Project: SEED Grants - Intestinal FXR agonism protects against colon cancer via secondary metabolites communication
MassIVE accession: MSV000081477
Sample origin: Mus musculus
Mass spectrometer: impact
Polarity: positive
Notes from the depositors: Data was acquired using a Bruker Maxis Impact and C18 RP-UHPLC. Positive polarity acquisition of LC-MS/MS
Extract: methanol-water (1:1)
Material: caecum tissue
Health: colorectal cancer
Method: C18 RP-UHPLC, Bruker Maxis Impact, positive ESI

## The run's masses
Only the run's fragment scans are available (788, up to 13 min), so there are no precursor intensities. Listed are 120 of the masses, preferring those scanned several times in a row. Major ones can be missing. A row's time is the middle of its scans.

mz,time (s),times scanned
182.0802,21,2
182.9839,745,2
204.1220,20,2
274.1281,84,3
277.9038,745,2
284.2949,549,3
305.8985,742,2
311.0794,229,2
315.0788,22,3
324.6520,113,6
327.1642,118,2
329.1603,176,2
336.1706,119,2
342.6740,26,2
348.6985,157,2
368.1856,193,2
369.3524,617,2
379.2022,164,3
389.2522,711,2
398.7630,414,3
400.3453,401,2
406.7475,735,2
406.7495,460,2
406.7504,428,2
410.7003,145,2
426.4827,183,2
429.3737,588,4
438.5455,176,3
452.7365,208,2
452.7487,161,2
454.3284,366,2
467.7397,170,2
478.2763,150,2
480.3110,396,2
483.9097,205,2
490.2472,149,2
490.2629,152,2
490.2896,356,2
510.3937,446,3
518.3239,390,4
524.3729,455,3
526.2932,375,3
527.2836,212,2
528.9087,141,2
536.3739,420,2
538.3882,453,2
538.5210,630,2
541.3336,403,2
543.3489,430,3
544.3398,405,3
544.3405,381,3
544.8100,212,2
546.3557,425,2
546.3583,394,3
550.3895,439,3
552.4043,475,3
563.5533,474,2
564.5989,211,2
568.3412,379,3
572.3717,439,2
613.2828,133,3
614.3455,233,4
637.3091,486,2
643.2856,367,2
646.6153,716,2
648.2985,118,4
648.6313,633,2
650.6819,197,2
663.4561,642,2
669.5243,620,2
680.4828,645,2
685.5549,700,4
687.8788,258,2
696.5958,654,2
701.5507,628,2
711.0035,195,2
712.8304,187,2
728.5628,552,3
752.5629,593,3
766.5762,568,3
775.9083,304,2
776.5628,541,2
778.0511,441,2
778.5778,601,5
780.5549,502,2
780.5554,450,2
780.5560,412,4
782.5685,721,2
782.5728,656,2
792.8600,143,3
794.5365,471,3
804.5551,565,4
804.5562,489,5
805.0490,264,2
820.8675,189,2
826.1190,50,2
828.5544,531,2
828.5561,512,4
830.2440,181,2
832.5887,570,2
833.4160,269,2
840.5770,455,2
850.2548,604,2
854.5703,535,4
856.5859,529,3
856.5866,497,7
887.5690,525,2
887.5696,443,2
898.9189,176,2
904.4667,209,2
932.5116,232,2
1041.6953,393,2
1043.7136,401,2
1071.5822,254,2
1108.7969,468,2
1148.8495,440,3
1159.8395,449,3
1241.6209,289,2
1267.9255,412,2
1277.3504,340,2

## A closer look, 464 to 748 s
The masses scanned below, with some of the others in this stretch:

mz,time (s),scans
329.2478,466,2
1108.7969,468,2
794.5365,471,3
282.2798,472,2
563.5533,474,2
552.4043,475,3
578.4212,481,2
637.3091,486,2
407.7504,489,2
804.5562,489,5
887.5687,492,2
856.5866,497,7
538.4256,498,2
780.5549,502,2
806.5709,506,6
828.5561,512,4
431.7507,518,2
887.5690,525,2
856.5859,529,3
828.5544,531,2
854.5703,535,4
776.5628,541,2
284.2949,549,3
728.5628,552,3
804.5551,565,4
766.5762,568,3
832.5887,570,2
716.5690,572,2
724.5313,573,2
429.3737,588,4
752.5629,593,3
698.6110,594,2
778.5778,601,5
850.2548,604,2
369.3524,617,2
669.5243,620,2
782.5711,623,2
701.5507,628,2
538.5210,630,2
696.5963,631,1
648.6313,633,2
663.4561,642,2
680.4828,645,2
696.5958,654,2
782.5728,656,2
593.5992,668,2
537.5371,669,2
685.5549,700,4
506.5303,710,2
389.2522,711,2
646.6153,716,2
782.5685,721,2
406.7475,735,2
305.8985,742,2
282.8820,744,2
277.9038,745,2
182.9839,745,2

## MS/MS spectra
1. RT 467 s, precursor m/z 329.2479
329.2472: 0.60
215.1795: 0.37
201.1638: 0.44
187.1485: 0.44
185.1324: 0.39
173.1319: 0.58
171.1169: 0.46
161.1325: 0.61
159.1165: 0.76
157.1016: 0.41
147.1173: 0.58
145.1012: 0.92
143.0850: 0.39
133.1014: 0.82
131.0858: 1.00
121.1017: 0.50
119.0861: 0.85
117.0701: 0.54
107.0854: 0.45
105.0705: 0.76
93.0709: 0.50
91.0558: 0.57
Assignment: FA 22:6, C22H32O2, [M+H]+ (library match). Class: fatty acid.
Assigned peaks: m/z 91.0558 C7H7+; m/z 93.0709 C7H9+; m/z 105.0705 C8H9+; m/z 107.0854 C8H11+; m/z 117.0701 C9H9+; m/z 119.0861 C9H11+; m/z 121.1017 C9H13+; m/z 131.0858 C10H11+; m/z 133.1014 C10H13+; m/z 143.0850 C11H11+; m/z 145.1012 C11H13+; m/z 147.1173 C11H15+; m/z 157.1016 C12H13+; m/z 159.1165 C12H15+; m/z 161.1325 C12H17+; m/z 171.1169 C13H15+; m/z 173.1319 C13H17+; m/z 185.1324 C14H17+; m/z 187.1485 C14H19+; m/z 201.1638 C15H21+; m/z 215.1795 C16H23+; m/z 329.2472 C22H33O2+ precursor

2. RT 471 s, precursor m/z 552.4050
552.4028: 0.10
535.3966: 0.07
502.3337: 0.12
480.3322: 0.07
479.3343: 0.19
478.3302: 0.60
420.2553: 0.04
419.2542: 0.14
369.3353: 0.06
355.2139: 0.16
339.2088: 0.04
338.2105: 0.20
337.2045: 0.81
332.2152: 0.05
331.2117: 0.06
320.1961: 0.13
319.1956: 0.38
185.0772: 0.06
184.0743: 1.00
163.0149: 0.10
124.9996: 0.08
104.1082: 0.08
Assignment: LPC 20:0, C28H58NO7P, [M+H]+; lysophosphatidylcholine by its class-specific fragments.
Assigned peaks: m/z 104.1082 C5H14NO+; m/z 124.9996 C2H6O4P+; m/z 163.0149 C5H8O4P+; m/z 369.3353 C23H45O3+; m/z 478.3302 C24H49NO6P+; m/z 552.4028 C28H59NO7P+ precursor

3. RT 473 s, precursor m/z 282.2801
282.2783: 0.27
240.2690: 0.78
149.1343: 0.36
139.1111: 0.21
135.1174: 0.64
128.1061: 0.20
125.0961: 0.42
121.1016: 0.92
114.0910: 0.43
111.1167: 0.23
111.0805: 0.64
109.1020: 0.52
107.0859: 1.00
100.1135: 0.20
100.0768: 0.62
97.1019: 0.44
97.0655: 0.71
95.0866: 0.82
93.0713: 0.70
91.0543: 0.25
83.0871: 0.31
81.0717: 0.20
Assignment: Composition C18H36NO+; not identified further. Class: Fatty Acyls.
Assigned peaks: m/z 81.0717 C6H9+; m/z 83.0871 C6H11+; m/z 91.0543 C7H7+; m/z 93.0713 C7H9+; m/z 95.0866 C7H11+; m/z 97.0655 C6H9O+; m/z 97.1019 C7H13+; m/z 100.0768 C5H10NO+; m/z 100.1135 C6H14N+; m/z 107.0859 C8H11+; m/z 109.1020 C8H13+; m/z 111.0805 C7H11O+; m/z 111.1167 C8H15+; m/z 114.0910 C6H12NO+; m/z 121.1016 C9H13+; m/z 125.0961 C8H13O+; m/z 128.1061 C7H14NO+; m/z 135.1174 C10H15+; m/z 139.1111 C9H15O+; m/z 240.2690 C16H34N+; m/z 282.2783 C18H36NO+ precursor

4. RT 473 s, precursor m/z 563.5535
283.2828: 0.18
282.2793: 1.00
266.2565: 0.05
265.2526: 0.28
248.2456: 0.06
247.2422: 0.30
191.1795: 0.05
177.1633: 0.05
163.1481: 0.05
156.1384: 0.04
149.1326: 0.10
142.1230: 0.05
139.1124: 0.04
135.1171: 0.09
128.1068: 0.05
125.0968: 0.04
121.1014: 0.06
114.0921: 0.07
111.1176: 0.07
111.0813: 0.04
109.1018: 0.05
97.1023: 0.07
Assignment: Composition C36H71N2O2+; not identified further. Class: Fatty Acyls.
Assigned peaks: m/z 97.1023 C7H13+; m/z 109.1018 C8H13+; m/z 111.0813 C7H11O+; m/z 111.1176 C8H15+; m/z 114.0921 C6H12NO+; m/z 121.1014 C9H13+; m/z 125.0968 C8H13O+; m/z 128.1068 C7H14NO+; m/z 135.1171 C10H15+; m/z 139.1124 C9H15O+; m/z 142.1230 C8H16NO+; m/z 149.1326 C11H17+; m/z 156.1384 C9H18NO+; m/z 163.1481 C12H19+; m/z 177.1633 C13H21+; m/z 191.1795 C14H23+; m/z 247.2422 C18H31+; m/z 265.2526 C18H33O+; m/z 282.2793 C18H36NO+

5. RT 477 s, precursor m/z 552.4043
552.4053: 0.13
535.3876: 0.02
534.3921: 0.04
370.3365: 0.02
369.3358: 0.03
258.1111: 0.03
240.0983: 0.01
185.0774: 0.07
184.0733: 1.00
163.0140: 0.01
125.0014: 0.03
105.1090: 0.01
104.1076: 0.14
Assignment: Level 3: LPC 20:0 | C28H58NO7P | [M+H]+.
Assigned peaks: m/z 104.1076 C5H14NO+; m/z 184.0733 C5H15NO4P+; m/z 534.3921 C28H57NO6P+; m/z 552.4053 C28H59NO7P+ precursor

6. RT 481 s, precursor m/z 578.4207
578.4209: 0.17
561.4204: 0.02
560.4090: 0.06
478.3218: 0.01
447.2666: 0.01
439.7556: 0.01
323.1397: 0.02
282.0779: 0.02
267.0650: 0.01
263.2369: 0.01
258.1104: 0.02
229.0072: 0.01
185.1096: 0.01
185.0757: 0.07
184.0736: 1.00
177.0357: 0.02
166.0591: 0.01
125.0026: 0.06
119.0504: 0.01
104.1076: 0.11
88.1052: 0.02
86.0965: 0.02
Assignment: Fragments are those of a lysophosphatidylcholine. Mass fits LPC 22:1, C30H60NO7P, as [M+H]+.
Assigned peaks: m/z 104.1076 C5H14NO+; m/z 560.4090 C30H59NO6P+; m/z 578.4209 C30H61NO7P+ precursor

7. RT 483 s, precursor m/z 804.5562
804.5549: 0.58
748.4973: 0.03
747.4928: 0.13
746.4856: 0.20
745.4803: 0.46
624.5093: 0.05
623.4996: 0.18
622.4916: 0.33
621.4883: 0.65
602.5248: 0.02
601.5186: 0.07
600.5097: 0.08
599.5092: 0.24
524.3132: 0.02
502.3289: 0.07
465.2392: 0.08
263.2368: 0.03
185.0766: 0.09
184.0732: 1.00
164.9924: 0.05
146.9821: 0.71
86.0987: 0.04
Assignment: Composition C44H80NNaO8P+; not identified further. Class: Glycerophospholipids.
Assigned peaks: m/z 146.9821 C2H5NaO4P+; m/z 164.9924 C2H7NaO5P+; m/z 745.4803 C41H71NaO8P+; m/z 747.4928 C41H73NaO8P+; m/z 804.5549 C44H80NNaO8P+ precursor

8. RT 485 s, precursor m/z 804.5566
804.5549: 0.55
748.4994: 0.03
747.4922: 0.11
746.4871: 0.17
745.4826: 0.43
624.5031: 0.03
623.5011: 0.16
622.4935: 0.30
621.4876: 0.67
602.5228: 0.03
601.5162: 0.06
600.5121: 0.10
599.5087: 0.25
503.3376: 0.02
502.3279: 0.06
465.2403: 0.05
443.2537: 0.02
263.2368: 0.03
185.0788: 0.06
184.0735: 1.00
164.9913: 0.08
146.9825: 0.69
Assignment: Composition C44H80NNaO8P+; not identified further. Class: Glycerophospholipids.
Assigned peaks: m/z 164.9913 C2H7NaO5P+; m/z 745.4826 C41H71NaO8P+; m/z 747.4922 C41H73NaO8P+; m/z 804.5549 C44H80NNaO8P+ precursor

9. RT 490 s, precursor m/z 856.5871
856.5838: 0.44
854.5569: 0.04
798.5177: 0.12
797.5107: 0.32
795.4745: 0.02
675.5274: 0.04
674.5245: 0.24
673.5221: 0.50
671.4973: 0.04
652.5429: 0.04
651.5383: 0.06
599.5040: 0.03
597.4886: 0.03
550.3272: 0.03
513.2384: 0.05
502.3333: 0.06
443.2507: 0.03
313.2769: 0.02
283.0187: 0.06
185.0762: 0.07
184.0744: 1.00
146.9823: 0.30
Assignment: Composition C48H84NNaO8P+; not identified further. Class: Glycerophospholipids.
Assigned peaks: m/z 513.2384 C27H39NaO6P+; m/z 797.5107 C45H75NaO8P+; m/z 856.5838 C48H84NNaO8P+ precursor

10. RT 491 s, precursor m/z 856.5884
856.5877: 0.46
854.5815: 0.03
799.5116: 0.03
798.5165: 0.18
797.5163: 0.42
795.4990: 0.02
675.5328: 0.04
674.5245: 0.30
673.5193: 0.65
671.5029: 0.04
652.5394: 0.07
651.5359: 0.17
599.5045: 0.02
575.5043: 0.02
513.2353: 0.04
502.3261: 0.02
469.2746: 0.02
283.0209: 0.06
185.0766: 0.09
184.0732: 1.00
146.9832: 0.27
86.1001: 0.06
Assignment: Composition C48H84NNaO8P+; not identified further. Class: Glycerophospholipids.
Assigned peaks: m/z 513.2353 C27H39NaO6P+; m/z 797.5163 C45H75NaO8P+

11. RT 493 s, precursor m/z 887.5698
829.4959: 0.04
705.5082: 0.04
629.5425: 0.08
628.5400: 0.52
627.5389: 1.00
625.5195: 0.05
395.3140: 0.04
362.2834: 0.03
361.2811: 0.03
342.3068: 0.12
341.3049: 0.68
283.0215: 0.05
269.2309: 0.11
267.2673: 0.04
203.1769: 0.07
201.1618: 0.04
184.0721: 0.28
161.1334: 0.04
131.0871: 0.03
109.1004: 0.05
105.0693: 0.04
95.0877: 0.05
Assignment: Likely formula C47H83O13P ([M+H]+, ion C47H84O13P+). Class: Glycerophospholipids.
Assigned peaks: m/z 105.0693 C8H9+; m/z 109.1004 C8H13+; m/z 201.1618 C15H21+; m/z 203.1769 C15H23+; m/z 341.3049 C21H41O3+; m/z 627.5389 C41H71O4+

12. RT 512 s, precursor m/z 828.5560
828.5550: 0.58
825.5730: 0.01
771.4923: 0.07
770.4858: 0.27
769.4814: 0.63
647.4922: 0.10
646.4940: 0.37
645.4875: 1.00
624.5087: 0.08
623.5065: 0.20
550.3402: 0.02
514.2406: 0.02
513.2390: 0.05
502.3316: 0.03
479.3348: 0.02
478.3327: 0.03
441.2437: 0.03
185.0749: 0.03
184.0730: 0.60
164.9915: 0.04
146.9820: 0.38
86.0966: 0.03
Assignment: Composition C46H80NNaO8P+; not identified further. Class: Glycerophospholipids.
Assigned peaks: m/z 146.9820 C2H5NaO4P+; m/z 164.9915 C2H7NaO5P+; m/z 513.2390 C27H39NaO6P+; m/z 769.4814 C43H71NaO8P+; m/z 771.4923 C43H73NaO8P+; m/z 828.5550 C46H80NNaO8P+ precursor

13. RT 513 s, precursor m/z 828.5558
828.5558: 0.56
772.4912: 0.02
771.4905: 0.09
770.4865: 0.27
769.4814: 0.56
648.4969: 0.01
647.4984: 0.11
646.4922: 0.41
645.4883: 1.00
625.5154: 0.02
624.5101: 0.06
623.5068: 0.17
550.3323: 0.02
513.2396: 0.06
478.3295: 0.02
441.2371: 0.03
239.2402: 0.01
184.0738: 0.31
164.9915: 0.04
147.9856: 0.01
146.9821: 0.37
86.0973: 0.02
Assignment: Composition C46H80NNaO8P+; not identified further. Class: Glycerophospholipids.
Assigned peaks: m/z 769.4814 C43H71NaO8P+; m/z 828.5558 C46H80NNaO8P+ precursor

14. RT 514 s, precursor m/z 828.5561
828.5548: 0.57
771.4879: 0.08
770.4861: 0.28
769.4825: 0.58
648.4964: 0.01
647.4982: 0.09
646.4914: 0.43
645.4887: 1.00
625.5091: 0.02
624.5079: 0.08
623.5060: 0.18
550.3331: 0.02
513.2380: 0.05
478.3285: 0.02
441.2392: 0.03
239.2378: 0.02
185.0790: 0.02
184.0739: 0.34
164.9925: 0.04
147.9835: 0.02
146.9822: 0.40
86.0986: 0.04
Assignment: Composition C46H80NNaO8P+; not identified further. Class: Glycerophospholipids.
Assigned peaks: m/z 513.2380 C27H39NaO6P+; m/z 769.4825 C43H71NaO8P+; m/z 828.5548 C46H80NNaO8P+ precursor

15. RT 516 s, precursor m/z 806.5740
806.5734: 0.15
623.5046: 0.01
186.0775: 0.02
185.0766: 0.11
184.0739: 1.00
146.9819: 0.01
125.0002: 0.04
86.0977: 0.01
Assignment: Lipid: PC 38:6 (C46H80NO8P, [M+H]+).
Assigned peaks: m/z 125.0002 C2H6O4P+; m/z 806.5734 C46H81NO8P+ precursor

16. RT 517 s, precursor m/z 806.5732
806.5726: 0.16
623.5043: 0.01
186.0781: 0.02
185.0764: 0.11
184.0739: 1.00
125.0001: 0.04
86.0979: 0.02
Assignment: Fragments are those of a phosphatidylcholine. Mass fits PC 38:6, C46H80NO8P, as [M+H]+.

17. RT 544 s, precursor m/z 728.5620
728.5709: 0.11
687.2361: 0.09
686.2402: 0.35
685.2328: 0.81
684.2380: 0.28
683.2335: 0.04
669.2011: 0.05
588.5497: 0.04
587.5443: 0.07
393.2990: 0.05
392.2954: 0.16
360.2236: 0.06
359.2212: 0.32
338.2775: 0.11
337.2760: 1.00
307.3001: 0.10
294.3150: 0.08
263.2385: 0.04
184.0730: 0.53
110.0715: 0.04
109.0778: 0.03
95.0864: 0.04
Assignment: Tentative composition C41H79NO7P+. Class: Glycerophospholipids.
Assigned peaks: m/z 95.0864 C7H11+; m/z 184.0730 C5H15NO4P+; m/z 263.2385 C18H31O+; m/z 294.3150 C20H40N+; m/z 307.3001 C21H39O+; m/z 587.5443 C39H71O3+

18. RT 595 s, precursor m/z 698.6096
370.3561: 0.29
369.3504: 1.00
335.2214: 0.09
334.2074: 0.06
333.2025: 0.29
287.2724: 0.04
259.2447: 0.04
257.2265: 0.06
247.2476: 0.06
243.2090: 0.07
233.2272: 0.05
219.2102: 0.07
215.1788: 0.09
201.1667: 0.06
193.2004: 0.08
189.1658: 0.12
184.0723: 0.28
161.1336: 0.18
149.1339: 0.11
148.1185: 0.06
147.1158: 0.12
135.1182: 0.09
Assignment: Tentative composition C45H80NO4+.
Assigned peaks: m/z 135.1182 C10H15+; m/z 147.1158 C11H15+; m/z 149.1339 C11H17+; m/z 161.1336 C12H17+; m/z 189.1658 C14H21+; m/z 215.1788 C16H23+; m/z 219.2102 C16H27+; m/z 233.2272 C17H29+; m/z 243.2090 C18H27+; m/z 257.2265 C19H29+; m/z 259.2447 C19H31+; m/z 287.2724 C21H35+; m/z 333.2025 C20H29O4+; m/z 335.2214 C20H31O4+; m/z 369.3504 C27H45+

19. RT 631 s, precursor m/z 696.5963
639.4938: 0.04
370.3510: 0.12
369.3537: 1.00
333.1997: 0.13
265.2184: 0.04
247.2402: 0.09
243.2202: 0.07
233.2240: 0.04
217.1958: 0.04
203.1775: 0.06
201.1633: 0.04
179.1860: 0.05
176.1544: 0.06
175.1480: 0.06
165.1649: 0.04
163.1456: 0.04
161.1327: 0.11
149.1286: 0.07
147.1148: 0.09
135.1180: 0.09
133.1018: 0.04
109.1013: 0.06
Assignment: Tentative composition C45H78NO4+.
Assigned peaks: m/z 109.1013 C8H13+; m/z 135.1180 C10H15+; m/z 161.1327 C12H17+; m/z 165.1649 C12H21+; m/z 175.1480 C13H19+; m/z 201.1633 C15H21+; m/z 203.1775 C15H23+; m/z 217.1958 C16H25+; m/z 233.2240 C17H29+; m/z 247.2402 C18H31+; m/z 265.2184 C17H29O2+; m/z 369.3537 C27H45+

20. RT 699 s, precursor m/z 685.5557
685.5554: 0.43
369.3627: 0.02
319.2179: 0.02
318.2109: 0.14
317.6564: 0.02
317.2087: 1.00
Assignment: [M+Na]+ of C45H74O3; a weak lead is CCCc1oc(CCCCCCCCC(=O)OC2CCC3(C)C(=CCC4C3CCC3(C)C(C(C)CCCC(C)C)CCC43)C2)c(C)c1C or something close to it. Class: Steroids and steroid derivatives.

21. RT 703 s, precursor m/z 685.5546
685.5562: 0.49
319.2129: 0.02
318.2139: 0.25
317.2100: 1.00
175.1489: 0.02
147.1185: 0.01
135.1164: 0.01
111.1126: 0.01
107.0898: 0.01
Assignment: Tentative composition C45H74NaO3+. This ion alone may not settle the call.

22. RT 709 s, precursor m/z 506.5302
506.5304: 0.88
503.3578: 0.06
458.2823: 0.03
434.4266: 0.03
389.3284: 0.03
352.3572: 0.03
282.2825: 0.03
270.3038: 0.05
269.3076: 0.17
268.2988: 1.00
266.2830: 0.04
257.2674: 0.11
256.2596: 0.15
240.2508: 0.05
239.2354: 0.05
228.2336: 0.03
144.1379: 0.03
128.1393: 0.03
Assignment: [M+H]+ of C34H67NO; a weak lead is N-[(Z)-octadec-9-enyl]hexadecanamide, CCCCCCCCC=CCCCCCCCCNC(=O)CCCCCCCCCCCCCCC or something close to it.
Assigned peaks: m/z 239.2354 C16H31O+; m/z 266.2830 C18H36N+; m/z 268.2988 C18H38N+; m/z 506.5304 C34H68NO+ precursor

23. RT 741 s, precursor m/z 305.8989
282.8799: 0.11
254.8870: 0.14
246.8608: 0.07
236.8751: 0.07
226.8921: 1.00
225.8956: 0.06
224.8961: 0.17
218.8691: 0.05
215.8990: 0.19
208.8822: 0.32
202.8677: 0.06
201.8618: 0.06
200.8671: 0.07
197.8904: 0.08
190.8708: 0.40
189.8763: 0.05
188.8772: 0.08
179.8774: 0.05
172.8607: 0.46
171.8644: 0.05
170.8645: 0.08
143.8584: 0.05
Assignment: Reads as inorganic or metal-containing ion.

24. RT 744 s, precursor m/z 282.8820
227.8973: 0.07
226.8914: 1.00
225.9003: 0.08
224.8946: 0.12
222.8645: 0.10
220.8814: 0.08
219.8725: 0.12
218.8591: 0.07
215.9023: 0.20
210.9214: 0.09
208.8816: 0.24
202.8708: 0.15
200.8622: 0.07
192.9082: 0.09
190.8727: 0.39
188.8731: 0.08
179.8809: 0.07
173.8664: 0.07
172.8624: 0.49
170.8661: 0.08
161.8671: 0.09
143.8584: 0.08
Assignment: Reads as inorganic or metal-containing ion.

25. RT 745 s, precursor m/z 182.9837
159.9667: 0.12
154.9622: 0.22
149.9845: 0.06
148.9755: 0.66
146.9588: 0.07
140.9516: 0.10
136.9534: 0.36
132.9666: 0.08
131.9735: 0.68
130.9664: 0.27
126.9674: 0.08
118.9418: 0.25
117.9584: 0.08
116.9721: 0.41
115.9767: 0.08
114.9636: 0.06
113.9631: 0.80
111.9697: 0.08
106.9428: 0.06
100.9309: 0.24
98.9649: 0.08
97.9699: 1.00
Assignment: Reads as inorganic or metal-containing ion.

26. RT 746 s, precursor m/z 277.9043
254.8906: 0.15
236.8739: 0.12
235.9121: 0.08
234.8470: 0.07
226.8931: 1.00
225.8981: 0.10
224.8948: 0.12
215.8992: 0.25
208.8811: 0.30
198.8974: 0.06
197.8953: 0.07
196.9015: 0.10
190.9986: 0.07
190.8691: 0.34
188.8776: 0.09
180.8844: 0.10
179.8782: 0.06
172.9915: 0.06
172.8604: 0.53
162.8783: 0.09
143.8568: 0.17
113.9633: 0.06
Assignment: Reads as inorganic or metal-containing ion.

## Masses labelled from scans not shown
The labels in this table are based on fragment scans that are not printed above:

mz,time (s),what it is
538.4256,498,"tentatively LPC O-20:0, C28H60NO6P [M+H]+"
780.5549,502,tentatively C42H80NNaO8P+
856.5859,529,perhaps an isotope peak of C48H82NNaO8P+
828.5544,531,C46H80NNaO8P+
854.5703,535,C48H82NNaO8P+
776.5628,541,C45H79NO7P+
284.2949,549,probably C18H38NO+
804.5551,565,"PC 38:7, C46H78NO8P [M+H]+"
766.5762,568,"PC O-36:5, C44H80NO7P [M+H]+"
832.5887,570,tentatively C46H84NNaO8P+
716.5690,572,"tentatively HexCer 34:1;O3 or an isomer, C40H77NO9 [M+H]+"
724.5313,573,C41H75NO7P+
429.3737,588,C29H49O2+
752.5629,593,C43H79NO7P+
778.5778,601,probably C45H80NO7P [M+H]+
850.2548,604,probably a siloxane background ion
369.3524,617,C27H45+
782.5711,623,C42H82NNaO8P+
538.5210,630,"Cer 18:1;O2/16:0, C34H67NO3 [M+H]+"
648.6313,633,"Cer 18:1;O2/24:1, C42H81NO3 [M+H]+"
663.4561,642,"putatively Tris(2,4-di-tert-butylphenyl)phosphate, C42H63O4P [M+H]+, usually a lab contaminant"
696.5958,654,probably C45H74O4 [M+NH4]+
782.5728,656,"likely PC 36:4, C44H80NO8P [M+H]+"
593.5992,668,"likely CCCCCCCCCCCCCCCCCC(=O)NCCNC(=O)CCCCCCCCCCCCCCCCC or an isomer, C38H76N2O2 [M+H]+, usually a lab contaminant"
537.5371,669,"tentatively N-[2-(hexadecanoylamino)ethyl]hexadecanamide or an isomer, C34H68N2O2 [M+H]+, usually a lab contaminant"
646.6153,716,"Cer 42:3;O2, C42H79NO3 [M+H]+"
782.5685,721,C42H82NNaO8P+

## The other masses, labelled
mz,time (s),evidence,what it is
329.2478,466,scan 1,"putatively FA 22:6, C22H32O2 [M+H]+"
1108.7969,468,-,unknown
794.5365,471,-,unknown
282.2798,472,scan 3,C18H36NO+
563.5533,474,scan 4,C36H71N2O2+
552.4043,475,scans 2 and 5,"LPC 20:0, C28H58NO7P [M+H]+"
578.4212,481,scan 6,"LPC 22:1, C30H60NO7P [M+H]+"
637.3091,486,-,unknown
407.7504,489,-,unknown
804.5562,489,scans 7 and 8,C44H80NNaO8P+
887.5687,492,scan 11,probably C47H83O13P [M+H]+
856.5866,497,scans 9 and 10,C48H84NNaO8P+
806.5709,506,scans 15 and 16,"PC 38:6, C46H80NO8P [M+H]+"
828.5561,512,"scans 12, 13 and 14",C46H80NNaO8P+
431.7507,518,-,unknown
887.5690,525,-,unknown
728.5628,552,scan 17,tentatively C41H79NO7P+
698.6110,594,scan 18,tentatively C45H80NO4+
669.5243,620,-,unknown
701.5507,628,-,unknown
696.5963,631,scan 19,tentatively C45H78NO4+
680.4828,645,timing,"probably [M+NH4]+ of the molecule that gives 663.4561 (putatively Tris(2,4-di-tert-butylphenyl)phosphate), usually a lab contaminant"
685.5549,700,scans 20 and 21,"tentatively CCCc1oc(CCCCCCCCC(=O)OC2CCC3(C)C(=CCC4C3CCC3(C)C(C(C)CCCC(C)C)CCC43)C2)c(C)c1C or an isomer, C45H74O3 [M+Na]+"
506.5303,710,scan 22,"tentatively N-[(Z)-octadec-9-enyl]hexadecanamide or an isomer, C34H67NO [M+H]+"
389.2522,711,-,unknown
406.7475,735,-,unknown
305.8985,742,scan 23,probably an inorganic or metal-containing ion
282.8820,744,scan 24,probably an inorganic or metal-containing ion
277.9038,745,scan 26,probably an inorganic or metal-containing ion
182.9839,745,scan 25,probably an inorganic or metal-containing ion

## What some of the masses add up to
- At 642 s, 2 masses probably come from one molecule, putatively Tris(2,4-di-tert-butylphenyl)phosphate (C42H63O4P), usually a lab contaminant: 663.4561 [M+H]+ and 680.4828 [M+NH4]+.